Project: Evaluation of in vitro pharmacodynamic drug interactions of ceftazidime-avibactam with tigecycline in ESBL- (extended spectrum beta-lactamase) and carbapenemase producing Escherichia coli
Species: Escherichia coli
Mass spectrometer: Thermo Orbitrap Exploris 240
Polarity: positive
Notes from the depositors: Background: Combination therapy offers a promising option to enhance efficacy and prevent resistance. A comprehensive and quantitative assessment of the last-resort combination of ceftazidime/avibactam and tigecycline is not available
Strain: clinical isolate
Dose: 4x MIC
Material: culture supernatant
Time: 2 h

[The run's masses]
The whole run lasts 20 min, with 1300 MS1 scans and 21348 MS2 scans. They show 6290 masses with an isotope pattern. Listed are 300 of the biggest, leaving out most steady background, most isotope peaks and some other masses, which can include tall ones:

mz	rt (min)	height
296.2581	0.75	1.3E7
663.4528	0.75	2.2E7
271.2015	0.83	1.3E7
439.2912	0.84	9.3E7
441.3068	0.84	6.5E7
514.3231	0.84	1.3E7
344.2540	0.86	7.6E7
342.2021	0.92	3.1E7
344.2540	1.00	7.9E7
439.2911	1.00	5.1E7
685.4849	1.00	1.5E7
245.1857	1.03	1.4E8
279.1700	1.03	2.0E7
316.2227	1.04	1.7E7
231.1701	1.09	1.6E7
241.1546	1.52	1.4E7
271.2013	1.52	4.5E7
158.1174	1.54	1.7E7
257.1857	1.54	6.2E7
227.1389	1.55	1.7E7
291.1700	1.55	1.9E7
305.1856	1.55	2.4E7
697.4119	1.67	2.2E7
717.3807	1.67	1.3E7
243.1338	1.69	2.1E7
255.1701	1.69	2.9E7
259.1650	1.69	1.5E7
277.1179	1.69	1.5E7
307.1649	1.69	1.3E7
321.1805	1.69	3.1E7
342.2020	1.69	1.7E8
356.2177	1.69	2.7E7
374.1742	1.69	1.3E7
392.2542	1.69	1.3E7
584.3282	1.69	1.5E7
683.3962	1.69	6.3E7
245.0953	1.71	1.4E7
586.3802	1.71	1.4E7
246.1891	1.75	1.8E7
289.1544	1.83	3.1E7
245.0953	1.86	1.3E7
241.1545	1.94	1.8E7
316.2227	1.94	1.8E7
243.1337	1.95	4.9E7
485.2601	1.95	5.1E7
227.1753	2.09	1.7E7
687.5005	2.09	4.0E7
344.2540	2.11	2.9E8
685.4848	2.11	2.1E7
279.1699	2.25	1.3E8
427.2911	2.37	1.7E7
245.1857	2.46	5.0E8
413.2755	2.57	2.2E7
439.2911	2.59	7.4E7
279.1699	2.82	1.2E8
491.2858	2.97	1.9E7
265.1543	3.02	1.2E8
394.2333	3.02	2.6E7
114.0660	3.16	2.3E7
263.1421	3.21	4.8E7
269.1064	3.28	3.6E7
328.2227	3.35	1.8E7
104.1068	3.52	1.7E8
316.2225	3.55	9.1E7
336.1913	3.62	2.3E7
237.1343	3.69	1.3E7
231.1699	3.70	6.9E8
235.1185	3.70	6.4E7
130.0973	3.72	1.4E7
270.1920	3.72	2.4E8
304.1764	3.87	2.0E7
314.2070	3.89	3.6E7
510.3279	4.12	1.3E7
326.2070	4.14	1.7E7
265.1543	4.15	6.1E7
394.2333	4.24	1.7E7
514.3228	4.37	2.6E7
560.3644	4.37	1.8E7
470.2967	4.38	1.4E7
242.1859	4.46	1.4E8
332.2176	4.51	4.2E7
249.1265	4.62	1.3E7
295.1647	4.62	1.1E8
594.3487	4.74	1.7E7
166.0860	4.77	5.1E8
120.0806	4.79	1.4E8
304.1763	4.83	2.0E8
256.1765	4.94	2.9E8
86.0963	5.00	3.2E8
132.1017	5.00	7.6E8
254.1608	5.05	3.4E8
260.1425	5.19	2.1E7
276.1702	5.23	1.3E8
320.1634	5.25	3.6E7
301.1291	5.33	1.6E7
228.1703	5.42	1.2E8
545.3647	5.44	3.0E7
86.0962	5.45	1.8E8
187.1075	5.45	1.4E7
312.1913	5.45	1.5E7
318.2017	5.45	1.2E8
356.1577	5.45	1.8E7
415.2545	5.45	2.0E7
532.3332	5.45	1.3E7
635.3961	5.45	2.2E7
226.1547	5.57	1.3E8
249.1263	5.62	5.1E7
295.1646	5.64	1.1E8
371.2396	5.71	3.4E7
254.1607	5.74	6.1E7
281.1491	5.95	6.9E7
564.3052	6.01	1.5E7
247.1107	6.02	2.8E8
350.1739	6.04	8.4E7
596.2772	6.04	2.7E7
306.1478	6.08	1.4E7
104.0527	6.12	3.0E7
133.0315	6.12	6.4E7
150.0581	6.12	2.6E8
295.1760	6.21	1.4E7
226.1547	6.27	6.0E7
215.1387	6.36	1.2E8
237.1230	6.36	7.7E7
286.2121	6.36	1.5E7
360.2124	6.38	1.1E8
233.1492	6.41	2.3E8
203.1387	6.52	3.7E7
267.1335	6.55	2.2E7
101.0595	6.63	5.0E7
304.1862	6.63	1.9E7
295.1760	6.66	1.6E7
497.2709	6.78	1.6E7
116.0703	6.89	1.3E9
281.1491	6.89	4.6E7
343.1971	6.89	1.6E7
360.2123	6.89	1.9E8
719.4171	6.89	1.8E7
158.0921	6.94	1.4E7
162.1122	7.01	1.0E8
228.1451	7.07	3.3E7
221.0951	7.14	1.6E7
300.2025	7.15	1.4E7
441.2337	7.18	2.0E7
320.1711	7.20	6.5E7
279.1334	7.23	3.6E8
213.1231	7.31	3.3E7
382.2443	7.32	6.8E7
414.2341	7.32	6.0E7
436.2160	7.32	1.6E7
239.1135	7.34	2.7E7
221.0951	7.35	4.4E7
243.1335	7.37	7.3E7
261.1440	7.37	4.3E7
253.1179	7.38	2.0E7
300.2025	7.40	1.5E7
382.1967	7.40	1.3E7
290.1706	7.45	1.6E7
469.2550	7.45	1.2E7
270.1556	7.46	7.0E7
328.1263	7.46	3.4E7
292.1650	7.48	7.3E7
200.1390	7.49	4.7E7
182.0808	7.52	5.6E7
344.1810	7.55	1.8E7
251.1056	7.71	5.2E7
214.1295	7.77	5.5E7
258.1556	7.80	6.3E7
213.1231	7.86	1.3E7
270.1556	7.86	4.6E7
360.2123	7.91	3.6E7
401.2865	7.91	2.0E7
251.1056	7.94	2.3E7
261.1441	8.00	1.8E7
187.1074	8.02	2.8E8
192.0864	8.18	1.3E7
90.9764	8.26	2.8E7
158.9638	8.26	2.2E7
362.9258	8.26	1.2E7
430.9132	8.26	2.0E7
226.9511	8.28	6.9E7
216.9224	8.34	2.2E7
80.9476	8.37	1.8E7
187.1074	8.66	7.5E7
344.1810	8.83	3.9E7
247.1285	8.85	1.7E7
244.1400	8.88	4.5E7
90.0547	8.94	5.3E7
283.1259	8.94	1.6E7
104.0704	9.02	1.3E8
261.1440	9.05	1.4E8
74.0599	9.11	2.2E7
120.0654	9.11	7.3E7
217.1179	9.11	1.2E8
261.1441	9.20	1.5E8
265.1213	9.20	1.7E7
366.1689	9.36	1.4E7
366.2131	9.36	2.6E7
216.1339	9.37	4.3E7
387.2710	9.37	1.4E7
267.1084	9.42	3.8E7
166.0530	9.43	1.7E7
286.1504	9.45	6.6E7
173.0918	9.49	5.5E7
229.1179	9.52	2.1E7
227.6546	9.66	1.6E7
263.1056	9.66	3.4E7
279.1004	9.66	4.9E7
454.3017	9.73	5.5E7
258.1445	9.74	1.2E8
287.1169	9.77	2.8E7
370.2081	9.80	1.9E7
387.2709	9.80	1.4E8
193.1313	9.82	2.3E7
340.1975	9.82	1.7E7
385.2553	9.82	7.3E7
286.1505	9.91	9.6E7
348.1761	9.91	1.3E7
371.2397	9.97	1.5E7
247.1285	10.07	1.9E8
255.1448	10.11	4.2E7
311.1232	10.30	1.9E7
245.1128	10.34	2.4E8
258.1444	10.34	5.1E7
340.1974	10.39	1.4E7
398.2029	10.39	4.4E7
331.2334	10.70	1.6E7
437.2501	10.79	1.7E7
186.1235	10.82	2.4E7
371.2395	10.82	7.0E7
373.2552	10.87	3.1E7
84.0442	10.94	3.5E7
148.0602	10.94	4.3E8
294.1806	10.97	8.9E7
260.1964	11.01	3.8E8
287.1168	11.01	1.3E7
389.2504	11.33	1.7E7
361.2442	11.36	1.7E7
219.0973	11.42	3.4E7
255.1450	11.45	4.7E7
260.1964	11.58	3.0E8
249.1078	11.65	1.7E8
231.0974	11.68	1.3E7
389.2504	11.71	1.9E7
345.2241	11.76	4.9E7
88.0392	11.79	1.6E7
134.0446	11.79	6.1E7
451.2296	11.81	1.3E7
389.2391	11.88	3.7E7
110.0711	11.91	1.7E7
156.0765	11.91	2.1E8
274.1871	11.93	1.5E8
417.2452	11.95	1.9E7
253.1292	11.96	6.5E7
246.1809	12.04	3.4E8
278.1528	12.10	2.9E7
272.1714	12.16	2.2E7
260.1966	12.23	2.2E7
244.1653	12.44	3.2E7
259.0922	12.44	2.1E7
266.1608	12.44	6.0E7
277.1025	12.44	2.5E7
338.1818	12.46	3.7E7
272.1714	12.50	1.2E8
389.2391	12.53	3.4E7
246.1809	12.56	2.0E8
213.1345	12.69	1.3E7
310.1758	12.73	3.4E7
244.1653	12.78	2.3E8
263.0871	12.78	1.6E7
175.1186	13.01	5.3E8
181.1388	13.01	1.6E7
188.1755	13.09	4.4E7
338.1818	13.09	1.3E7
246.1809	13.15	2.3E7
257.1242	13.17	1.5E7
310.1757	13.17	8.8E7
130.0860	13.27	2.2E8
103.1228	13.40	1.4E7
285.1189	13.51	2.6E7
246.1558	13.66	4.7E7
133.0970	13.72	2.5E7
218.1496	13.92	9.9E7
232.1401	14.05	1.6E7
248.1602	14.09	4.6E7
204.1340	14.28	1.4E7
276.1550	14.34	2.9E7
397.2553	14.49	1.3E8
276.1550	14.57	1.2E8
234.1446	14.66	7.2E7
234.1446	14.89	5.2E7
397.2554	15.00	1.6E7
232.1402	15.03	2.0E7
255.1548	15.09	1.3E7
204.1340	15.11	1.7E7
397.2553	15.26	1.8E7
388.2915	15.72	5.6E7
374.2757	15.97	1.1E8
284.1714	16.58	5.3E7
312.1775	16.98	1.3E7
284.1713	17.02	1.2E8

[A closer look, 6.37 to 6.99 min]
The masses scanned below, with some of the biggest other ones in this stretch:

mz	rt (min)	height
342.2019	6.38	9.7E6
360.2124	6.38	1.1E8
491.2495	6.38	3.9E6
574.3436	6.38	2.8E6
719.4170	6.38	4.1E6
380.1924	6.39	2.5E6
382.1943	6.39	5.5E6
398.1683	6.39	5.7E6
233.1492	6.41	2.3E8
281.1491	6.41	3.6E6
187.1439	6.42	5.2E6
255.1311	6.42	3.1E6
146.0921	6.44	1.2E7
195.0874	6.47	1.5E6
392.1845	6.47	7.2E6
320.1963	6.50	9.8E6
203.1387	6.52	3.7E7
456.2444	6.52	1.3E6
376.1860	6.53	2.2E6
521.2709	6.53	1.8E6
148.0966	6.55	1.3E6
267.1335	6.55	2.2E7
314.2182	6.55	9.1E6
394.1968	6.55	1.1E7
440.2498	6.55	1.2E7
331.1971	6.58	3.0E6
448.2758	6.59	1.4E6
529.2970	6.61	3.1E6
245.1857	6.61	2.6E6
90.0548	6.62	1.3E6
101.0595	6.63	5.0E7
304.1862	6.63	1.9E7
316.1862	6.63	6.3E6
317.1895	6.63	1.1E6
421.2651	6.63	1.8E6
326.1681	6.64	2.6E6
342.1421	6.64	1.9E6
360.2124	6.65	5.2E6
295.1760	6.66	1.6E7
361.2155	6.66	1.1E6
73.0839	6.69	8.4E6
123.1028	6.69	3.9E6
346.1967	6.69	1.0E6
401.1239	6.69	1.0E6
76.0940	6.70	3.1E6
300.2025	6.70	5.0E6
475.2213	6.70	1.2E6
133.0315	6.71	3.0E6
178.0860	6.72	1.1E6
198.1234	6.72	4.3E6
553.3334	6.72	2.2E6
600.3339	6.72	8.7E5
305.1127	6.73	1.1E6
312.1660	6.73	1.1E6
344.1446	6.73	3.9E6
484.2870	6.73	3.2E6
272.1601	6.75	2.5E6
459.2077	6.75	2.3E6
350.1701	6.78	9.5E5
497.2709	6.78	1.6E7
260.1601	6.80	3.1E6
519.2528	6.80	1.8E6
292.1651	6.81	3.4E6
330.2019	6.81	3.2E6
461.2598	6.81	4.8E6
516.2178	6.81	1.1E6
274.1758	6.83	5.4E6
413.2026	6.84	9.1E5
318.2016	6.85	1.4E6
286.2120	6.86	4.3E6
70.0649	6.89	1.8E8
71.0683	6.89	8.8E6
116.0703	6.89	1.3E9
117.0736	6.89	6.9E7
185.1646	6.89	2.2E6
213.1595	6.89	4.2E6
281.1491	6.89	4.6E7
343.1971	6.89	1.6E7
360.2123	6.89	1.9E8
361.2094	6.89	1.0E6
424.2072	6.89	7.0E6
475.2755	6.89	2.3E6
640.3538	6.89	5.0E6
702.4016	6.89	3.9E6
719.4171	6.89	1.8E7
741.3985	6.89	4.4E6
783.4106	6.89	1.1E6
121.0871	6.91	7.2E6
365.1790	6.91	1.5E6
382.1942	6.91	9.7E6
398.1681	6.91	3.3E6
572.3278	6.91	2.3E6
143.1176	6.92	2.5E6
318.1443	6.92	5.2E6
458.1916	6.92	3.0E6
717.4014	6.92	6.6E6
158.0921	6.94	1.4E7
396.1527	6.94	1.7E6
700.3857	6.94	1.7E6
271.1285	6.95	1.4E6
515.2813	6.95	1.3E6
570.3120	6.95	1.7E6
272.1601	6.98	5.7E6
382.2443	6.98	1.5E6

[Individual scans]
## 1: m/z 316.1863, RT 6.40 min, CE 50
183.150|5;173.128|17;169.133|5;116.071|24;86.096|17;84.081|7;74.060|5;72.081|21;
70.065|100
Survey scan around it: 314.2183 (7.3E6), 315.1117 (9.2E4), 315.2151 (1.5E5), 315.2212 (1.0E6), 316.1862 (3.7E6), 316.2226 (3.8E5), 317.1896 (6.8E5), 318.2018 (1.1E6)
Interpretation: C14H26N3O5+; most likely C14H25N3O5 as [M+H]+. No structure assigned.
Ranked candidates for C14H25N3O5 [M+H]+: Thr-Val-Pro, CC(C)C(NC(=O)C(N)C(C)O)C(=O)N1CCCC1C(=O)O 20% | other 80%
Annotated peaks: 70.065 = C4H8N+ | 72.081 = C4H10N+ | 74.060 = C3H8NO+ | 84.081 = C5H10N+ | 86.096 = C5H12N+ | 116.071 = C5H10NO2+ | 169.133 = C9H17N2O+ | 173.128 = C8H17N2O2+ | 183.150 = C10H19N2O+

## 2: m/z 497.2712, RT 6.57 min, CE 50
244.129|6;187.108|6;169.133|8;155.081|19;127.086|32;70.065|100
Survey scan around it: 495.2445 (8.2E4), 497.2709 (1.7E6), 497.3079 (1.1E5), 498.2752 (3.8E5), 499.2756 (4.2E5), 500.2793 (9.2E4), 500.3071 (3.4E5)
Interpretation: [M+H]+ of C22H36N6O7; a weak lead is CC(NC(=O)C1CCCN1C(=O)CNC(=O)C(NC(=O)C1CCCN1C(=O)CN)C(C)C)C(=O)O or something close to it.
Annotated peaks: 70.065 = C4H8N+ | 127.086 = C6H11N2O+ | 155.081 = C7H11N2O2+ | 169.133 = C9H17N2O+ | 187.108 = C8H15N2O3+ | 244.129 = C10H18N3O4+

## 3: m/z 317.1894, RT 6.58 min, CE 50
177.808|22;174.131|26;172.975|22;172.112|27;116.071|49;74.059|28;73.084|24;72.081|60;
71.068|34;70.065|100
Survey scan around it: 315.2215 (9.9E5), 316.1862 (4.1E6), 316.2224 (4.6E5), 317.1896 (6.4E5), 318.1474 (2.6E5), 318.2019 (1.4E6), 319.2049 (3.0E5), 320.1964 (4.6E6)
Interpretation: C14H26N3O5+; most likely C14H25N3O5 as [M+H]+. No structure assigned. The selected precursor is its M+1 isotope peak.

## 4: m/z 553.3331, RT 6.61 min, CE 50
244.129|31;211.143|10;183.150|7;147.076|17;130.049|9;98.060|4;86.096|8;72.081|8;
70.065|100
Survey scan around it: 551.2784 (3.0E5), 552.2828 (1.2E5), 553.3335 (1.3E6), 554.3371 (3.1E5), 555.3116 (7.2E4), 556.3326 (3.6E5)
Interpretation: [M+H]+ of C26H44N6O7; a weak lead is CC(C)CC(N)C(=O)N1CCCC1C(=O)NC(C(=O)N1CCCC1C(=O)NC(CCC(N)=O)C(=O)O)C(C)C or something close to it.
Annotated peaks: 70.065 = C4H8N+ | 72.081 = C4H10N+ | 86.096 = C5H12N+ | 98.060 = C5H8NO+ | 130.049 = C5H8NO3+ | 147.076 = C5H11N2O3+ | 183.150 = C10H19N2O+ | 211.143 = C11H19N2O2+ | 244.129 = C10H18N3O4+

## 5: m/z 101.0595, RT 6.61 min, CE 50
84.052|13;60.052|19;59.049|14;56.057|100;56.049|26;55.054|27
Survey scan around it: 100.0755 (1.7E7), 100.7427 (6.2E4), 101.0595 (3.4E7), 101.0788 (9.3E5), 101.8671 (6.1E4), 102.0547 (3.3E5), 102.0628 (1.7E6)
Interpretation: C5H9O2+; most likely C5H8O2 as [M+H]+. No structure assigned. Much of the strong signal is not assigned to this ion.

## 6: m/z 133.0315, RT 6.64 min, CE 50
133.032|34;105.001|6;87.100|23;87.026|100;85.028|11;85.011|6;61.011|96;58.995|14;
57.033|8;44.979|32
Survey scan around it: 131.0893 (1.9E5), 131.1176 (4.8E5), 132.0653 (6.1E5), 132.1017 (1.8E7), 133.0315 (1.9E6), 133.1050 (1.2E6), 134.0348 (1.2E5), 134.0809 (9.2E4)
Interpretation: C5H9O2S+; most likely C5H8O2S as [M+H]+. No structure assigned.
Ranked candidates for C5H8O2S [M+H]+: 3-methylsulfanyloxolan-2-one, CSC1CCOC1=O 19% | other 81%
Annotated peaks: 44.979 = CHS+ (loss of C4H8O2) | 57.033 = C3H5O+ (loss of C2H4OS) | 58.995 = C2H3S+ (loss of C3H6O2) | 61.011 = C2H5S+ (loss of C3H4O2) | 85.011 = C4H5S+ (loss of CH4O2) | 85.028 = C4H5O2+ (loss of CH4S) | 87.026 = C4H7S+ (loss of CH2O2) | 105.001 = C3H5O2S+ (loss of C2H4) | 133.032 = C5H9O2S+ (precursor)

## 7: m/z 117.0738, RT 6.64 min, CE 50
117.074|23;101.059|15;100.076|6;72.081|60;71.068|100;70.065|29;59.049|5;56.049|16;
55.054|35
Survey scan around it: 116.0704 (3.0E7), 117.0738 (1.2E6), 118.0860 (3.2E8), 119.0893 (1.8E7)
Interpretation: Ion formula C5H10NO2+; adduct and structure open. Class: Carboxylic acids and derivatives. The selected precursor is its M+1 isotope peak.

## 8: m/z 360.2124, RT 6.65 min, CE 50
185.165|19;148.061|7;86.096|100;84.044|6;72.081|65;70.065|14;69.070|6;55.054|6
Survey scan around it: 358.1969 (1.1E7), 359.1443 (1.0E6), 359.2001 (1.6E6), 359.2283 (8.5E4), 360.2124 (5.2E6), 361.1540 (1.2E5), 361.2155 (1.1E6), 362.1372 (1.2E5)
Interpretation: [M+H]+ of C16H29N3O6; a weak lead is Ile-Val-Glu, CCC(C)C(N)C(=O)NC(C(=O)NC(CCC(=O)O)C(=O)O)C(C)C or something close to it. Class: Polypeptides.
Ranked candidates for C16H29N3O6 [M+H]+: Ile-Val-Glu, CCC(C)C(N)C(=O)NC(C(=O)NC(CCC(=O)O)C(=O)O)C(C)C 42% | Leu-Val-Glu, CC(C)CC(N)C(=O)NC(C(=O)NC(CCC(=O)O)C(=O)O)C(C)C 6% | Val-Ile-Glu, CCC(C)C(NC(=O)C(N)C(C)C)C(=O)NC(CCC(=O)O)C(=O)O 4% | other 48%
Annotated peaks: 55.054 = C4H7+ | 69.070 = C5H9+ | 70.065 = C4H8N+ | 72.081 = C4H10N+ | 84.044 = C4H6NO+ | 86.096 = C5H12N+ | 148.061 = C5H10NO4+ | 185.165 = C10H21N2O+

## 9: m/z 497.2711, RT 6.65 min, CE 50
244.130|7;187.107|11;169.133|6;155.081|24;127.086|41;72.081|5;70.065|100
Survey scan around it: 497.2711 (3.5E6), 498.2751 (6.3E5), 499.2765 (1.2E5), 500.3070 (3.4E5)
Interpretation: [M+H]+ of C22H36N6O7; a weak lead is CC(NC(=O)C1CCCN1C(=O)CNC(=O)C(NC(=O)C1CCCN1C(=O)CN)C(C)C)C(=O)O or something close to it. Class: Polypeptides.
Annotated peaks: 70.065 = C4H8N+ | 72.081 = C4H10N+ | 127.086 = C6H11N2O+ | 155.081 = C7H11N2O2+ | 169.133 = C9H17N2O+ | 187.107 = C8H15N2O3+

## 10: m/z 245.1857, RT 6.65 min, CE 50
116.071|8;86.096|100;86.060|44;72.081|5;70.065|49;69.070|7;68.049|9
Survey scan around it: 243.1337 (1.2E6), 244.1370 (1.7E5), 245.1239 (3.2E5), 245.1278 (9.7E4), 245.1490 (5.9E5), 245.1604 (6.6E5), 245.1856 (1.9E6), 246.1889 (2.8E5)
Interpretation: C12H25N2O3+; most likely C12H24N2O3 as [M+H]+. No structure assigned. Class: Carboxylic acids and derivatives.
Annotated peaks: 68.049 = C4H6N+ | 69.070 = C5H9+ | 70.065 = C4H8N+ | 72.081 = C4H10N+ | 86.060 = C4H8NO+ | 86.096 = C5H12N+ | 116.071 = C5H10NO2+

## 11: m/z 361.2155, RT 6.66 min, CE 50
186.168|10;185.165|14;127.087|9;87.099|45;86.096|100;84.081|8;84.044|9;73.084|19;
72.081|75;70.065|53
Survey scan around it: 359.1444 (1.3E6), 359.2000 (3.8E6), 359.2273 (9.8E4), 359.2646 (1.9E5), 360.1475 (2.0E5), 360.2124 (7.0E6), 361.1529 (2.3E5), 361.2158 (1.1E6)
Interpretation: C16H30N3O6+; most likely C16H29N3O6 as [M+H]+. No structure assigned. The selected precursor is its M+1 isotope peak.

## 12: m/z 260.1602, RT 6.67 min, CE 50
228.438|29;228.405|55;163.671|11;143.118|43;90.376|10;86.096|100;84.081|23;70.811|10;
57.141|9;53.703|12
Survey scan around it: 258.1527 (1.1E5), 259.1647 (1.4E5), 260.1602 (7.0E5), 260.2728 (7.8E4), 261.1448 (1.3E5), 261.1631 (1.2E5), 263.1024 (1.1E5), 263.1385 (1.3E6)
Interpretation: Ion formula C11H22N3O4+; adduct and structure open.
Ranked candidates for C11H21N3O4 [M+H]+: Gly-Ile-Ala, CCC(C)C(NC(=O)CN)C(=O)NC(C)C(=O)O 21% | Gly-Leu-Ala, CC(C)CC(NC(=O)CN)C(=O)NC(C)C(=O)O 8% | Ile-Gly-Ala, CCC(C)C(N)C(=O)NCC(=O)NC(C)C(=O)O 3% | other 68%
Annotated peaks: 84.081 = C5H10N+ | 86.096 = C5H12N+ | 143.118 = C7H15N2O+

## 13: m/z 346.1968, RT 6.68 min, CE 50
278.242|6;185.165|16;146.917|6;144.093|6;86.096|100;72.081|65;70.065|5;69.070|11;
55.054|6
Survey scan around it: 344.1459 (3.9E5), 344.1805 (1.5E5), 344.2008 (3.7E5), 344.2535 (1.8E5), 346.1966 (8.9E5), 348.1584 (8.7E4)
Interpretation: C15H28N3O6+; most likely C15H27N3O6 as [M+H]+. No structure assigned. This scan alone may not settle the call.
Annotated peaks: 55.054 = C4H7+ | 69.070 = C5H9+ | 70.065 = C4H8N+ | 72.081 = C4H10N+ | 86.096 = C5H12N+ | 185.165 = C10H21N2O+

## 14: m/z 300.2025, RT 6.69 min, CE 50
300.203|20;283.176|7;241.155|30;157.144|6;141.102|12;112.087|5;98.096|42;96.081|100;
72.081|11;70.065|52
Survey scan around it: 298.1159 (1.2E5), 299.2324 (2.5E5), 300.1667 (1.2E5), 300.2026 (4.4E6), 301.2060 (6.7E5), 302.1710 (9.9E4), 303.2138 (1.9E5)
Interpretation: C13H26N5O3+; most likely C13H25N5O3 as [M+H]+. No structure assigned. Class: Carboxylic acids and derivatives.
Annotated peaks: 70.065 = C4H8N+ | 72.081 = C4H10N+ | 96.081 = C6H10N+ | 98.096 = C6H12N+ | 112.087 = C5H10N3+ | 141.102 = C7H13N2O+ | 157.144 = C7H17N4+ | 241.155 = C12H21N2O3+ (loss of CH5N3) | 283.176 = C13H23N4O3+ (loss of NH3) | 300.203 = C13H26N5O3+ (precursor)

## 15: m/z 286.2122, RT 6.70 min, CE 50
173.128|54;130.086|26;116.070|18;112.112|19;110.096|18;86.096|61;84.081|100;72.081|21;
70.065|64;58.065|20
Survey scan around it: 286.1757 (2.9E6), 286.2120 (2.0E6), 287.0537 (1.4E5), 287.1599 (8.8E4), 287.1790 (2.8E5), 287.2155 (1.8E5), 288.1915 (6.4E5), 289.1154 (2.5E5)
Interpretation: Ion formula probably C14H28N3O3+. Class: Carboxylic acids and derivatives. The spectrum may be mixed.
Annotated peaks: 58.065 = C3H8N+ | 70.065 = C4H8N+ | 72.081 = C4H10N+ | 84.081 = C5H10N+ | 86.096 = C5H12N+ | 110.096 = C7H12N+ | 112.112 = C7H14N+ | 116.070 = C5H10NO2+ | 130.086 = C6H12NO2+ | 173.128 = C8H17N2O2+

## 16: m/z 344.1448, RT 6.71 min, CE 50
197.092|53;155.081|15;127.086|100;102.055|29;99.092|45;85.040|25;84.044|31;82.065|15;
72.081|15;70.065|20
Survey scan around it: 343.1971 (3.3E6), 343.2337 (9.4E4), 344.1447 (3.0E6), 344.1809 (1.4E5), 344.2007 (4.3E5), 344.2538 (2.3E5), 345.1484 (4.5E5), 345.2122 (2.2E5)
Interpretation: C14H22N3O7+; most likely C14H21N3O7 as [M+H]+. No structure assigned.
Annotated peaks: 70.065 = C4H8N+ | 72.081 = C4H10N+ | 82.065 = C5H8N+ | 84.044 = C4H6NO+ | 85.040 = C3H5N2O+ | 99.092 = C5H11N2+ | 102.055 = C4H8NO2+ | 127.086 = C6H11N2O+ | 155.081 = C7H11N2O2+ | 197.092 = C9H13N2O3+

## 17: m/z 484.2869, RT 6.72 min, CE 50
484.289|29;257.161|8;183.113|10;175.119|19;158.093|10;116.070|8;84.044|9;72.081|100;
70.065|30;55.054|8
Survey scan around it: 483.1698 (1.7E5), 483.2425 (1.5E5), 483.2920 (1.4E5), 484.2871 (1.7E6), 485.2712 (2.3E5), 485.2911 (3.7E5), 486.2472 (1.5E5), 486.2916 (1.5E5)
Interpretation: Ion formula C21H38N7O6+; adduct and structure open.
Annotated peaks: 55.054 = C4H7+ | 70.065 = C4H8N+ | 72.081 = C4H10N+ | 84.044 = C4H6NO+ | 116.070 = C5H10NO2+ | 158.093 = C6H12N3O2+ | 175.119 = C6H15N4O2+ | 183.113 = C9H15N2O2+ | 257.161 = C11H21N4O3+ | 484.289 = C21H38N7O6+ (precursor)

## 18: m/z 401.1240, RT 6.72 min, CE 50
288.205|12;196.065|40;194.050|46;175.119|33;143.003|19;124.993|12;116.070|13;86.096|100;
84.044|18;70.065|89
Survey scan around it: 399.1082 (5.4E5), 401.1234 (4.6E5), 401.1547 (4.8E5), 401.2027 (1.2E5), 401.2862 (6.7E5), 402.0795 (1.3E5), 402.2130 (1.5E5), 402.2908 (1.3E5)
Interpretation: Fragments with one fitting formula: 116.070 C5H10NO2+, 86.096 C5H12N+, 84.044 C4H6NO+, 70.065 C4H8N+. Often a marker: 86.096 (leucine or isoleucine immonium), 84.044 (glutamate or glutamine fragment), 70.065 (proline immonium); isomers are possible. No confident formula. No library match. The spectrum may be mixed.

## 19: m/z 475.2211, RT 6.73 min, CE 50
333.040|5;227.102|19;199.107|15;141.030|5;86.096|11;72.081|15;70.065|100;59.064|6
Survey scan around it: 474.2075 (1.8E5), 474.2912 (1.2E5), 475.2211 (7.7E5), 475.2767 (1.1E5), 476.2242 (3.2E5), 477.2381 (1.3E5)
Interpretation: C20H35N4O7S+; most likely C20H34N4O7S as [M+H]+. No structure assigned. Class: Polypeptides.
Ranked candidates for C20H34N4O7S [M+H]+: CSCCC(NC(=O)C(NC(=O)C(CCC(=O)O)NC(=O)C1CCCN1)C(C)C)C(=O)O (in silico) 21% | other 79%
Annotated peaks: 70.065 = C4H8N+ | 72.081 = C4H10N+ | 86.096 = C5H12N+ | 141.030 = C5H5N2O3+ | 199.107 = C9H15N2O3+ | 227.102 = C10H15N2O4+

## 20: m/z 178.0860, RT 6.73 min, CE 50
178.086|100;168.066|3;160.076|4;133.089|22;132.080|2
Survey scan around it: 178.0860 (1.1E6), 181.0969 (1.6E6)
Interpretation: C10H12NO2+; most likely C10H11NO2 as [M+H]+. No structure assigned.
Ranked candidates for C10H11NO2 [M+H]+: 2-(5-cyclopropyl-3-pyridinyl)acetic acid, O=C(O)Cc1cncc(C2CC2)c1 15% | other 85%
Annotated peaks: 132.080 = C9H10N+ (loss of CH2O2) | 160.076 = C10H10NO+ (loss of H2O) | 178.086 = C10H12NO2+ (precursor)

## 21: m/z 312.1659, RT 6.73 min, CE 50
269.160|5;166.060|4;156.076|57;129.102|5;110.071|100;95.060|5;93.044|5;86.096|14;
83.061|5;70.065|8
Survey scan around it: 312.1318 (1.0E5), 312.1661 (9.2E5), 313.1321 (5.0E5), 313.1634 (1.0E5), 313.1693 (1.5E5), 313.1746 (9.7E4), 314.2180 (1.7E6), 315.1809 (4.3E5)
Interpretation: C13H22N5O4+; most likely C13H21N5O4 as [M+H]+. No structure assigned.
Ranked candidates for C13H21N5O4 [M+H]+: CC(C)CC(NC(N)=O)C(=O)NC(Cc1cnc[nH]1)C(=O)O (in silico) 9% | CCC(C)C(NC(N)=O)C(=O)NC(Cc1cnc[nH]1)C(=O)O (in silico) 5% | other 86%
Annotated peaks: 70.065 = C4H8N+ | 83.061 = C4H7N2+ | 86.096 = C5H12N+ | 93.044 = C5H5N2+ | 95.060 = C5H7N2+ | 110.071 = C5H8N3+ | 129.102 = C6H13N2O+ | 156.076 = C6H10N3O2+ | 269.160 = C12H21N4O3+ (loss of HNCO)

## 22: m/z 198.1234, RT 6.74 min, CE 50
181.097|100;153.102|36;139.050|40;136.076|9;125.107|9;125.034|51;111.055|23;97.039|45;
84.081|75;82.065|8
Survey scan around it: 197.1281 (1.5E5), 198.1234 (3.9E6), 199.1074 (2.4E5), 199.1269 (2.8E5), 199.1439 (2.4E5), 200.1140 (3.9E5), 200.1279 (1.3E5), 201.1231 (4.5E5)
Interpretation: Ion formula C9H16N3O2+; adduct and structure open.
Annotated peaks: 82.065 = C5H8N+ | 84.081 = C5H10N+ | 97.039 = C4H5N2O+ | 111.055 = C5H7N2O+ (loss of C4H9NO) | 125.034 = C5H5N2O2+ (loss of C4H11N) | 125.107 = C7H13N2+ (loss of C2H3NO2) | 136.076 = C8H10NO+ (loss of CH6N2O) | 139.050 = C6H7N2O2+ (loss of C3H9N) | 153.102 = C8H13N2O+ (loss of CH3NO) | 181.097 = C9H13N2O2+ (loss of NH3)

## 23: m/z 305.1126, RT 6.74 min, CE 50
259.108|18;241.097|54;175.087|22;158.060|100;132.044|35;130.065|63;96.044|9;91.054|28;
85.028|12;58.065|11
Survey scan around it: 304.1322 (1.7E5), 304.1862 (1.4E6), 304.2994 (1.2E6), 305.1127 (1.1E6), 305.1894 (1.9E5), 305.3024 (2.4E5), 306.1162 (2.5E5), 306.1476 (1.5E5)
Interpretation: C15H17N2O5+; most likely C15H16N2O5 as [M+H]+. No structure assigned.
Annotated peaks: 58.065 = C3H8N+ | 85.028 = C4H5O2+ | 91.054 = C7H7+ | 96.044 = C5H6NO+ | 130.065 = C9H8N+ | 132.044 = C8H6NO+ | 158.060 = C10H8NO+ | 175.087 = C10H11N2O+ | 241.097 = C14H13N2O2+ (loss of CH2O2 + H2O) | 259.108 = C14H15N2O3+ (loss of CH2O2)

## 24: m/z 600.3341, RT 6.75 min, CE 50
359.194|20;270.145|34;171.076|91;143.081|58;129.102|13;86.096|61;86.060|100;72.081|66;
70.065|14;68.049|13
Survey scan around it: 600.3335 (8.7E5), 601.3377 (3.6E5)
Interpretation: C26H46N7O9+; most likely C26H45N7O9 as [M+H]+. No structure assigned.
Annotated peaks: 68.049 = C4H6N+ | 70.065 = C4H8N+ | 72.081 = C4H10N+ | 86.060 = C4H8NO+ | 86.096 = C5H12N+ | 129.102 = C6H13N2O+ | 143.081 = C6H11N2O2+ | 171.076 = C7H11N2O3+ | 359.194 = C17H29NO7+•

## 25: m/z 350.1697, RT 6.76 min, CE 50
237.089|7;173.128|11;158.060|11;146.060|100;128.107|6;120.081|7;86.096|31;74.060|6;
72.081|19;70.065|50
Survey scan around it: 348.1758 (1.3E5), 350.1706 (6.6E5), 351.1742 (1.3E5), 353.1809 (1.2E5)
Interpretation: Ion formula probably C17H24N3O5+.
Annotated peaks: 70.065 = C4H8N+ | 72.081 = C4H10N+ | 74.060 = C3H8NO+ | 86.096 = C5H12N+ | 120.081 = C8H10N+ | 128.107 = C7H14NO+ | 146.060 = C9H8NO+ | 158.060 = C10H8NO+ | 173.128 = C8H17N2O2+

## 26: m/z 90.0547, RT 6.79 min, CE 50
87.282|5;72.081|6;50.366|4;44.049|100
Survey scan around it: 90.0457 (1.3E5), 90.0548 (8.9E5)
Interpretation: [M+H]+ of C3H7NO2; best candidate, uncertain: Alanine, CC(N)C(=O)O. Class: Carboxylic acids and derivatives.
Ranked candidates for C3H7NO2 [M+H]+: Alanine, CC(N)C(=O)O 51% | Sarcosine, CNCC(=O)O 13% | other 36%
Annotated peaks: 44.049 = C2H6N+ (loss of CH2O2)

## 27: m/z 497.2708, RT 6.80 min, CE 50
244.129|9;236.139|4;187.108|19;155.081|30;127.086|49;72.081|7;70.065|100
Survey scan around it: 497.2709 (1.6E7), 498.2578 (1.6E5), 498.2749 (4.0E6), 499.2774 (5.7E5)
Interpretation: [M+H]+ of C22H36N6O7; a weak lead is CC(NC(=O)C1CCCN1C(=O)CNC(=O)C(NC(=O)C1CCCN1C(=O)CN)C(C)C)C(=O)O or something close to it. Class: Polypeptides.
Annotated peaks: 70.065 = C4H8N+ | 72.081 = C4H10N+ | 127.086 = C6H11N2O+ | 155.081 = C7H11N2O2+ | 187.108 = C8H15N2O3+ | 236.139 = C12H18N3O2+ | 244.129 = C10H18N3O4+

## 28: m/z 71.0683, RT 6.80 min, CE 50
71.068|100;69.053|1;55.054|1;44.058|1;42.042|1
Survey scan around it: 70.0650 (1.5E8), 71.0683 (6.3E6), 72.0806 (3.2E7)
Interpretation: Ion formula C4H8N+; adduct and structure open. The selected precursor is its M+1 isotope peak.

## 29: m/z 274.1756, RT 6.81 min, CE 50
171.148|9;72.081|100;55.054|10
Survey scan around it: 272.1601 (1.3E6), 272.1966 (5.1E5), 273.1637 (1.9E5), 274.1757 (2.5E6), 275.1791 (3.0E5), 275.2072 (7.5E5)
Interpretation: [M+H]+ of C12H23N3O4; a weak lead is Val-Val-Gly, CC(C)C(N)C(=O)NC(C(=O)NCC(=O)O)C(C)C or something close to it.
Annotated peaks: 55.054 = C4H7+ | 72.081 = C4H10N+ | 171.148 = C9H19N2O+

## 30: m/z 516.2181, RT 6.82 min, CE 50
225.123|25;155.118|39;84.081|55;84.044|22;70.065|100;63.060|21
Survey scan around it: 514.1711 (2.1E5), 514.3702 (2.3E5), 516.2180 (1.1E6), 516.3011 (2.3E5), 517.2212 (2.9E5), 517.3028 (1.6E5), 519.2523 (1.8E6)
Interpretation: Fragments with one fitting formula: 155.118 C8H15N2O+, 84.081 C5H10N+, 84.044 C4H6NO+, 70.065 C4H8N+. Often a marker: 84.081 (lysine or pipecolate immonium), 84.044 (glutamate or glutamine fragment), 70.065 (proline immonium); isomers are possible. Tentative formulas, best first: C22H34N3O11+ 0.33. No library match.

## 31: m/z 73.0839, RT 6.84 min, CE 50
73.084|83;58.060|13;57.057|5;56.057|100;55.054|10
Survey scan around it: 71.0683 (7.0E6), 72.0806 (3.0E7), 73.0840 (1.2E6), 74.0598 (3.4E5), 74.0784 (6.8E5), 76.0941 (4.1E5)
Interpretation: Ion formula C4H10N+; adduct and structure open. The selected precursor is its M+1 isotope peak.

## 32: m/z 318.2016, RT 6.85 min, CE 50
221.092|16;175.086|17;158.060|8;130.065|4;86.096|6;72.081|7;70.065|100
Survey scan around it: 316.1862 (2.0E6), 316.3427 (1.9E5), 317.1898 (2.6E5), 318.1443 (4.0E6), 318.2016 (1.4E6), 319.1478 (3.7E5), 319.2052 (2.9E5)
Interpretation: Ion formula probably C14H28N3O5+. This spectrum alone may not be enough to confirm it. The spectrum may be mixed.
Annotated peaks: 70.065 = C4H8N+ | 72.081 = C4H10N+ | 86.096 = C5H12N+ | 130.065 = C9H8N+ | 158.060 = C10H8NO+

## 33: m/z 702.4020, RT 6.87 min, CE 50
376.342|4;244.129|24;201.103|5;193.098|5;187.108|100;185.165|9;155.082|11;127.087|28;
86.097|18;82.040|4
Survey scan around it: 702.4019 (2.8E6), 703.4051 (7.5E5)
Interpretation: Fragments with one fitting formula: 127.087 C6H11N2O+, 86.097 C5H12N+. Often a marker: 86.097 (leucine or isoleucine immonium); isomers are possible. No confident formula. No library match.

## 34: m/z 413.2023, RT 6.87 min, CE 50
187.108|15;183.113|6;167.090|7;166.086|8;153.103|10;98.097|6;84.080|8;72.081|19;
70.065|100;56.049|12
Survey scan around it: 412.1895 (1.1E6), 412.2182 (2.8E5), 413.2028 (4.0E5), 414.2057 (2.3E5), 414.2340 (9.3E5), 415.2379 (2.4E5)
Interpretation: Fragments with one fitting formula: 166.086 C9H12NO2+, 84.080 C5H10N+, 72.081 C4H10N+, 70.065 C4H8N+, 56.049 C3H6N+. Often a marker: 70.065 (proline immonium); isomers are possible. No confident formula. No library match.

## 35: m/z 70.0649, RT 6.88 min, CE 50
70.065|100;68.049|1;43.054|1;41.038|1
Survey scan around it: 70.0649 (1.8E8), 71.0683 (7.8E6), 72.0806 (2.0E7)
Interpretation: Ion formula C4H8N+; adduct and structure open.
Annotated peaks: 41.038 = C3H5+ (loss of CH3N) | 43.054 = C3H7+ (loss of HCN) | 70.065 = C4H8N+ (precursor)

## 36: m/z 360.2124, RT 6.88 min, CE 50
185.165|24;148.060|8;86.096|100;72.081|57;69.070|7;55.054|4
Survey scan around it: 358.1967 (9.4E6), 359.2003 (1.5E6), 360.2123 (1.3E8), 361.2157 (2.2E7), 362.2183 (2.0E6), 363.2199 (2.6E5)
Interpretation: [M+H]+ of C16H29N3O6; a weak lead is Ile-Val-Glu, CCC(C)C(N)C(=O)NC(C(=O)NC(CCC(=O)O)C(=O)O)C(C)C or something close to it.
Ranked candidates for C16H29N3O6 [M+H]+: Ile-Val-Glu, CCC(C)C(N)C(=O)NC(C(=O)NC(CCC(=O)O)C(=O)O)C(C)C 42% | Leu-Val-Glu, CC(C)CC(N)C(=O)NC(C(=O)NC(CCC(=O)O)C(=O)O)C(C)C 6% | Val-Ile-Glu, CCC(C)C(NC(=O)C(N)C(C)C)C(=O)NC(CCC(=O)O)C(=O)O 4% | other 48%
Annotated peaks: 55.054 = C4H7+ | 69.070 = C5H9+ | 72.081 = C4H10N+ | 86.096 = C5H12N+ | 148.060 = C5H10NO4+ | 185.165 = C10H21N2O+

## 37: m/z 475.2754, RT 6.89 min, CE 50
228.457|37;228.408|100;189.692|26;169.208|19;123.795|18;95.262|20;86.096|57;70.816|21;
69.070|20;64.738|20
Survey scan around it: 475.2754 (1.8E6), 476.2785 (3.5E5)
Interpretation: Ion formula probably C21H39N4O8+. This scan alone may not settle the call. Much of the strong signal is not assigned to this ion.

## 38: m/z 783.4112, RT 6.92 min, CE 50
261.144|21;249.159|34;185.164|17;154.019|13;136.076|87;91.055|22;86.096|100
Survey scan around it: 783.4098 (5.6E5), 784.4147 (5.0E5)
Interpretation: Fragments with one fitting formula: 91.055 C7H7+, 86.096 C5H12N+. Often a marker: 91.055 (benzyl or tropylium), 86.096 (leucine or isoleucine immonium); isomers are possible. No confident formula. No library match.

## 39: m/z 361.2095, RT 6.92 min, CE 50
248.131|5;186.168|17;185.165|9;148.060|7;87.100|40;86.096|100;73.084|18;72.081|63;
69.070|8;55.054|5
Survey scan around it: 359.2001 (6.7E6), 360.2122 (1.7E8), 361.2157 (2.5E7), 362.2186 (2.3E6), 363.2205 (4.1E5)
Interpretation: Fragments with one fitting formula: 148.060 C5H10NO4+, 86.096 C5H12N+, 72.081 C4H10N+, 69.070 C5H9+, 55.054 C4H7+. Often a marker: 86.096 (leucine or isoleucine immonium); isomers are possible. No confident formula. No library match. The spectrum may be mixed.

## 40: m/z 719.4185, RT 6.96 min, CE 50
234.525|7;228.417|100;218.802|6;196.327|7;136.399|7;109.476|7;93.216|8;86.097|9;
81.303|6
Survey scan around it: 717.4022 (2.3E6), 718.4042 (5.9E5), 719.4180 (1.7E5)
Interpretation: Appears at about the same time as scan 36, and together they fit one molecule, C16H29N3O6, as [M+H]+ there and [2M+H]+ here. That would make the ion C32H59N6O12+.

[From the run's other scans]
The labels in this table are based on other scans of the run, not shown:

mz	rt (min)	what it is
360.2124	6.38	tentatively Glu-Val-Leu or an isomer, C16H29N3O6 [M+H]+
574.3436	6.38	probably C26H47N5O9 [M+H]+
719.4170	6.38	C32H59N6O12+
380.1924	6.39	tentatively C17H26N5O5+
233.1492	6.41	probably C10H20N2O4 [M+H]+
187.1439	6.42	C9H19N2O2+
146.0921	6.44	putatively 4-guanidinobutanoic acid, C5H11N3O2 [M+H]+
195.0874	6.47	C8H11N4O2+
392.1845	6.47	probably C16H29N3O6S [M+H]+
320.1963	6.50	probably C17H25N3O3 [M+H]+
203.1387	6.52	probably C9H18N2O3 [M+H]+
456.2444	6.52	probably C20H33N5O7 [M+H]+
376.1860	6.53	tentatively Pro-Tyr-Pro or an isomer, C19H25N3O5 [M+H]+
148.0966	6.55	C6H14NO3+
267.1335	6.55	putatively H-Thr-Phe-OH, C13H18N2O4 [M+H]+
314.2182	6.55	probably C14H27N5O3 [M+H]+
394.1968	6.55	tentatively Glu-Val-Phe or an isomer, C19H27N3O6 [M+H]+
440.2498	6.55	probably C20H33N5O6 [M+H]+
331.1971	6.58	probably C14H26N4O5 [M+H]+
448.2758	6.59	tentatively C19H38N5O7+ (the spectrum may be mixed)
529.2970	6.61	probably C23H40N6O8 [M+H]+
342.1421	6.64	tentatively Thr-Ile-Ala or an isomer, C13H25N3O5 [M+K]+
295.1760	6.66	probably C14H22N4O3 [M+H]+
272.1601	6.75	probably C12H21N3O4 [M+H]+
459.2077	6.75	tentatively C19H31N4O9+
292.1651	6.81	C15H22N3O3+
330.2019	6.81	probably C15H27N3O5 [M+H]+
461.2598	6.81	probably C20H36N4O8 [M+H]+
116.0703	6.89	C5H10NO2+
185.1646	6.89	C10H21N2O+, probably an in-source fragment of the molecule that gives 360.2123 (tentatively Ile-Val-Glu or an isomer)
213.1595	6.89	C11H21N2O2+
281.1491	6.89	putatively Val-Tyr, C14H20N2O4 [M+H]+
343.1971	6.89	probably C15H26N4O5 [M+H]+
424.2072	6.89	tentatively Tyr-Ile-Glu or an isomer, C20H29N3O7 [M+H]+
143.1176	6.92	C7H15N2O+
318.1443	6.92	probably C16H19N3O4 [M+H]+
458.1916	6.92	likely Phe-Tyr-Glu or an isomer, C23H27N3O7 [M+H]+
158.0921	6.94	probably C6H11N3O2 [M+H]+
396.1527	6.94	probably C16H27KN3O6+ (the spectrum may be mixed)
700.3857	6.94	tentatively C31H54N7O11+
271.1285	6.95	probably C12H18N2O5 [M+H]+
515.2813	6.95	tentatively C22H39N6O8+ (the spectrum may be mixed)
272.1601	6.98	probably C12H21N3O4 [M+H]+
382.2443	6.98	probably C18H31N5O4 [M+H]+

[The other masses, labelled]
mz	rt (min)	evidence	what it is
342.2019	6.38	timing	probably [M+H-H2O]+ of the molecule that gives 360.2124 (tentatively Glu-Val-Leu or an isomer)
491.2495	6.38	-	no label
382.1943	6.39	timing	probably [M+Na]+ of the molecule that gives 360.2124 (tentatively Glu-Val-Leu or an isomer)
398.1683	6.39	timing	probably [M+K]+ of the molecule that gives 360.2124 (tentatively Glu-Val-Leu or an isomer)
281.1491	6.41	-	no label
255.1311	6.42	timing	probably [M+Na]+ of the molecule that gives 233.1492 (C10H20N2O4)
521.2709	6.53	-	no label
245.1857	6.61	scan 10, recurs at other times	probably C12H24N2O3 [M+H]+ (perhaps background, or a peak's tail)
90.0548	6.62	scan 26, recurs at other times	tentatively Alanine, C3H7NO2 [M+H]+ (perhaps background, or a peak's tail)
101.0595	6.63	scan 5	probably C5H8O2 [M+H]+ (the spectrum may be mixed)
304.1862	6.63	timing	probably [M+H]+ of the molecule that gives 342.1421 (tentatively Thr-Ile-Ala or an isomer)
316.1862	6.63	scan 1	probably C14H25N3O5 [M+H]+
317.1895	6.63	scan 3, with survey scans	probably an isotope peak of 316.1862
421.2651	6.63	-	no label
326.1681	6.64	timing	probably [M+Na]+ of the molecule that gives 342.1421 (tentatively Thr-Ile-Ala or an isomer)
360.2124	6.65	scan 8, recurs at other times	tentatively Ile-Val-Glu or an isomer, C16H29N3O6 [M+H]+ (perhaps background, or a peak's tail)
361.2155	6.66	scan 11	perhaps an isotope peak of C16H30N3O6+
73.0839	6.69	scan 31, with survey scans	probably an isotope peak of 72.0806
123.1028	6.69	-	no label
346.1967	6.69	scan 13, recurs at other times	probably C15H27N3O6 [M+H]+ (perhaps background, or a peak's tail)
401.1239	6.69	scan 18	no label
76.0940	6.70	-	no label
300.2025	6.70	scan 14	probably C13H25N5O3 [M+H]+
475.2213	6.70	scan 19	probably C20H34N4O7S [M+H]+
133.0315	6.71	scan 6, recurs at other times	probably C5H8O2S [M+H]+ (perhaps background, or a peak's tail)
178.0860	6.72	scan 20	probably C10H11NO2 [M+H]+
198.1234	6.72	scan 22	C9H16N3O2+
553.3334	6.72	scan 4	tentatively CC(C)CC(N)C(=O)N1CCCC1C(=O)NC(C(=O)N1CCCC1C(=O)NC(CCC(N)=O)C(=O)O)C(C)C or an isomer, C26H44N6O7 [M+H]+
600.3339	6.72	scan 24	probably C26H45N7O9 [M+H]+
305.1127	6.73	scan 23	probably C15H16N2O5 [M+H]+
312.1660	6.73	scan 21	probably C13H21N5O4 [M+H]+
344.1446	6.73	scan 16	probably C14H21N3O7 [M+H]+
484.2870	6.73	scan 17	C21H38N7O6+
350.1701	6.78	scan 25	tentatively C17H24N3O5+
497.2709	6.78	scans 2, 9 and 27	tentatively CC(NC(=O)C1CCCN1C(=O)CNC(=O)C(NC(=O)C1CCCN1C(=O)CN)C(C)C)C(=O)O or an isomer, C22H36N6O7 [M+H]+
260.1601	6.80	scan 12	C11H22N3O4+
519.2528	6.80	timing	probably [M+Na]+ of the molecule that gives 497.2709 (C22H36N6O7)
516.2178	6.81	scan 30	no label
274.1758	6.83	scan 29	tentatively Val-Val-Gly or an isomer, C12H23N3O4 [M+H]+
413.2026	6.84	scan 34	no label
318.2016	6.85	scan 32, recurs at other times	tentatively C14H28N3O5+ (the spectrum may be mixed) (perhaps background, or a peak's tail)
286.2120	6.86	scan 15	tentatively C14H28N3O3+ (the spectrum may be mixed)
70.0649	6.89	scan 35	C4H8N+
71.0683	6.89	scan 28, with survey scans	probably an isotope peak of 70.0649
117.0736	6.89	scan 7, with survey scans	probably an isotope peak of 116.0703
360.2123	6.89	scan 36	tentatively Ile-Val-Glu or an isomer, C16H29N3O6 [M+H]+
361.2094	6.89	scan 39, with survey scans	probably an isotope peak of 360.2123
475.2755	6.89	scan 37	tentatively C21H39N4O8+ (the spectrum may be mixed)
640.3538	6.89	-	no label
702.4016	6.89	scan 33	no label
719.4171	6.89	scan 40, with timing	probably [2M+H]+ of the molecule that gives 360.2123 (tentatively Ile-Val-Glu or an isomer)
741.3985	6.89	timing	probably [2M+Na]+ of the molecule that gives 360.2123 (tentatively Ile-Val-Glu or an isomer)
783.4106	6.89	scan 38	no label
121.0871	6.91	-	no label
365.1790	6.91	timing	probably [M+Na]+ of the molecule that gives 343.1971 (C15H26N4O5)
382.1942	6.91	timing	probably [M+Na]+ of the molecule that gives 360.2123 (tentatively Ile-Val-Glu or an isomer)
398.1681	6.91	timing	probably [M+K]+ of the molecule that gives 360.2123 (tentatively Ile-Val-Glu or an isomer)
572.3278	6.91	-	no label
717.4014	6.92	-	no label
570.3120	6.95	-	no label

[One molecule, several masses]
- At 6.38 min, 4 masses probably come from one molecule, tentatively Glu-Val-Leu or an isomer (C16H29N3O6): 360.2124 [M+H]+, 382.1943 [M+Na]+, 398.1683 [M+K]+ and 342.2019 [M+H-H2O]+.
- At 6.41 min, 2 masses probably come from one molecule, C10H20N2O4: 233.1492 [M+H]+ and 255.1311 [M+Na]+.
- At 6.64 min, 3 masses probably come from one molecule, tentatively Thr-Ile-Ala or an isomer (C13H25N3O5): 342.1421 [M+K]+, 304.1862 [M+H]+ and 326.1681 [M+Na]+.
- At 6.78 min, 2 masses probably come from one molecule, tentatively CC(NC(=O)C1CCCN1C(=O)CNC(=O)C(NC(=O)C1CCCN1C(=O)CN)C(C)C)C(=O)O or an isomer (C22H36N6O7): 497.2709 [M+H]+ and 519.2528 [M+Na]+.
- At 6.89 min, 6 masses probably come from one molecule, tentatively Ile-Val-Glu or an isomer (C16H29N3O6): 360.2123 [M+H]+, 382.1942 [M+Na]+, 398.1681 [M+K]+, 719.4171 [2M+H]+, 741.3985 [2M+Na]+ and 185.1646 fragment.
- At 6.89 min, 2 masses probably come from one molecule, C15H26N4O5: 343.1971 [M+H]+ and 365.1790 [M+Na]+.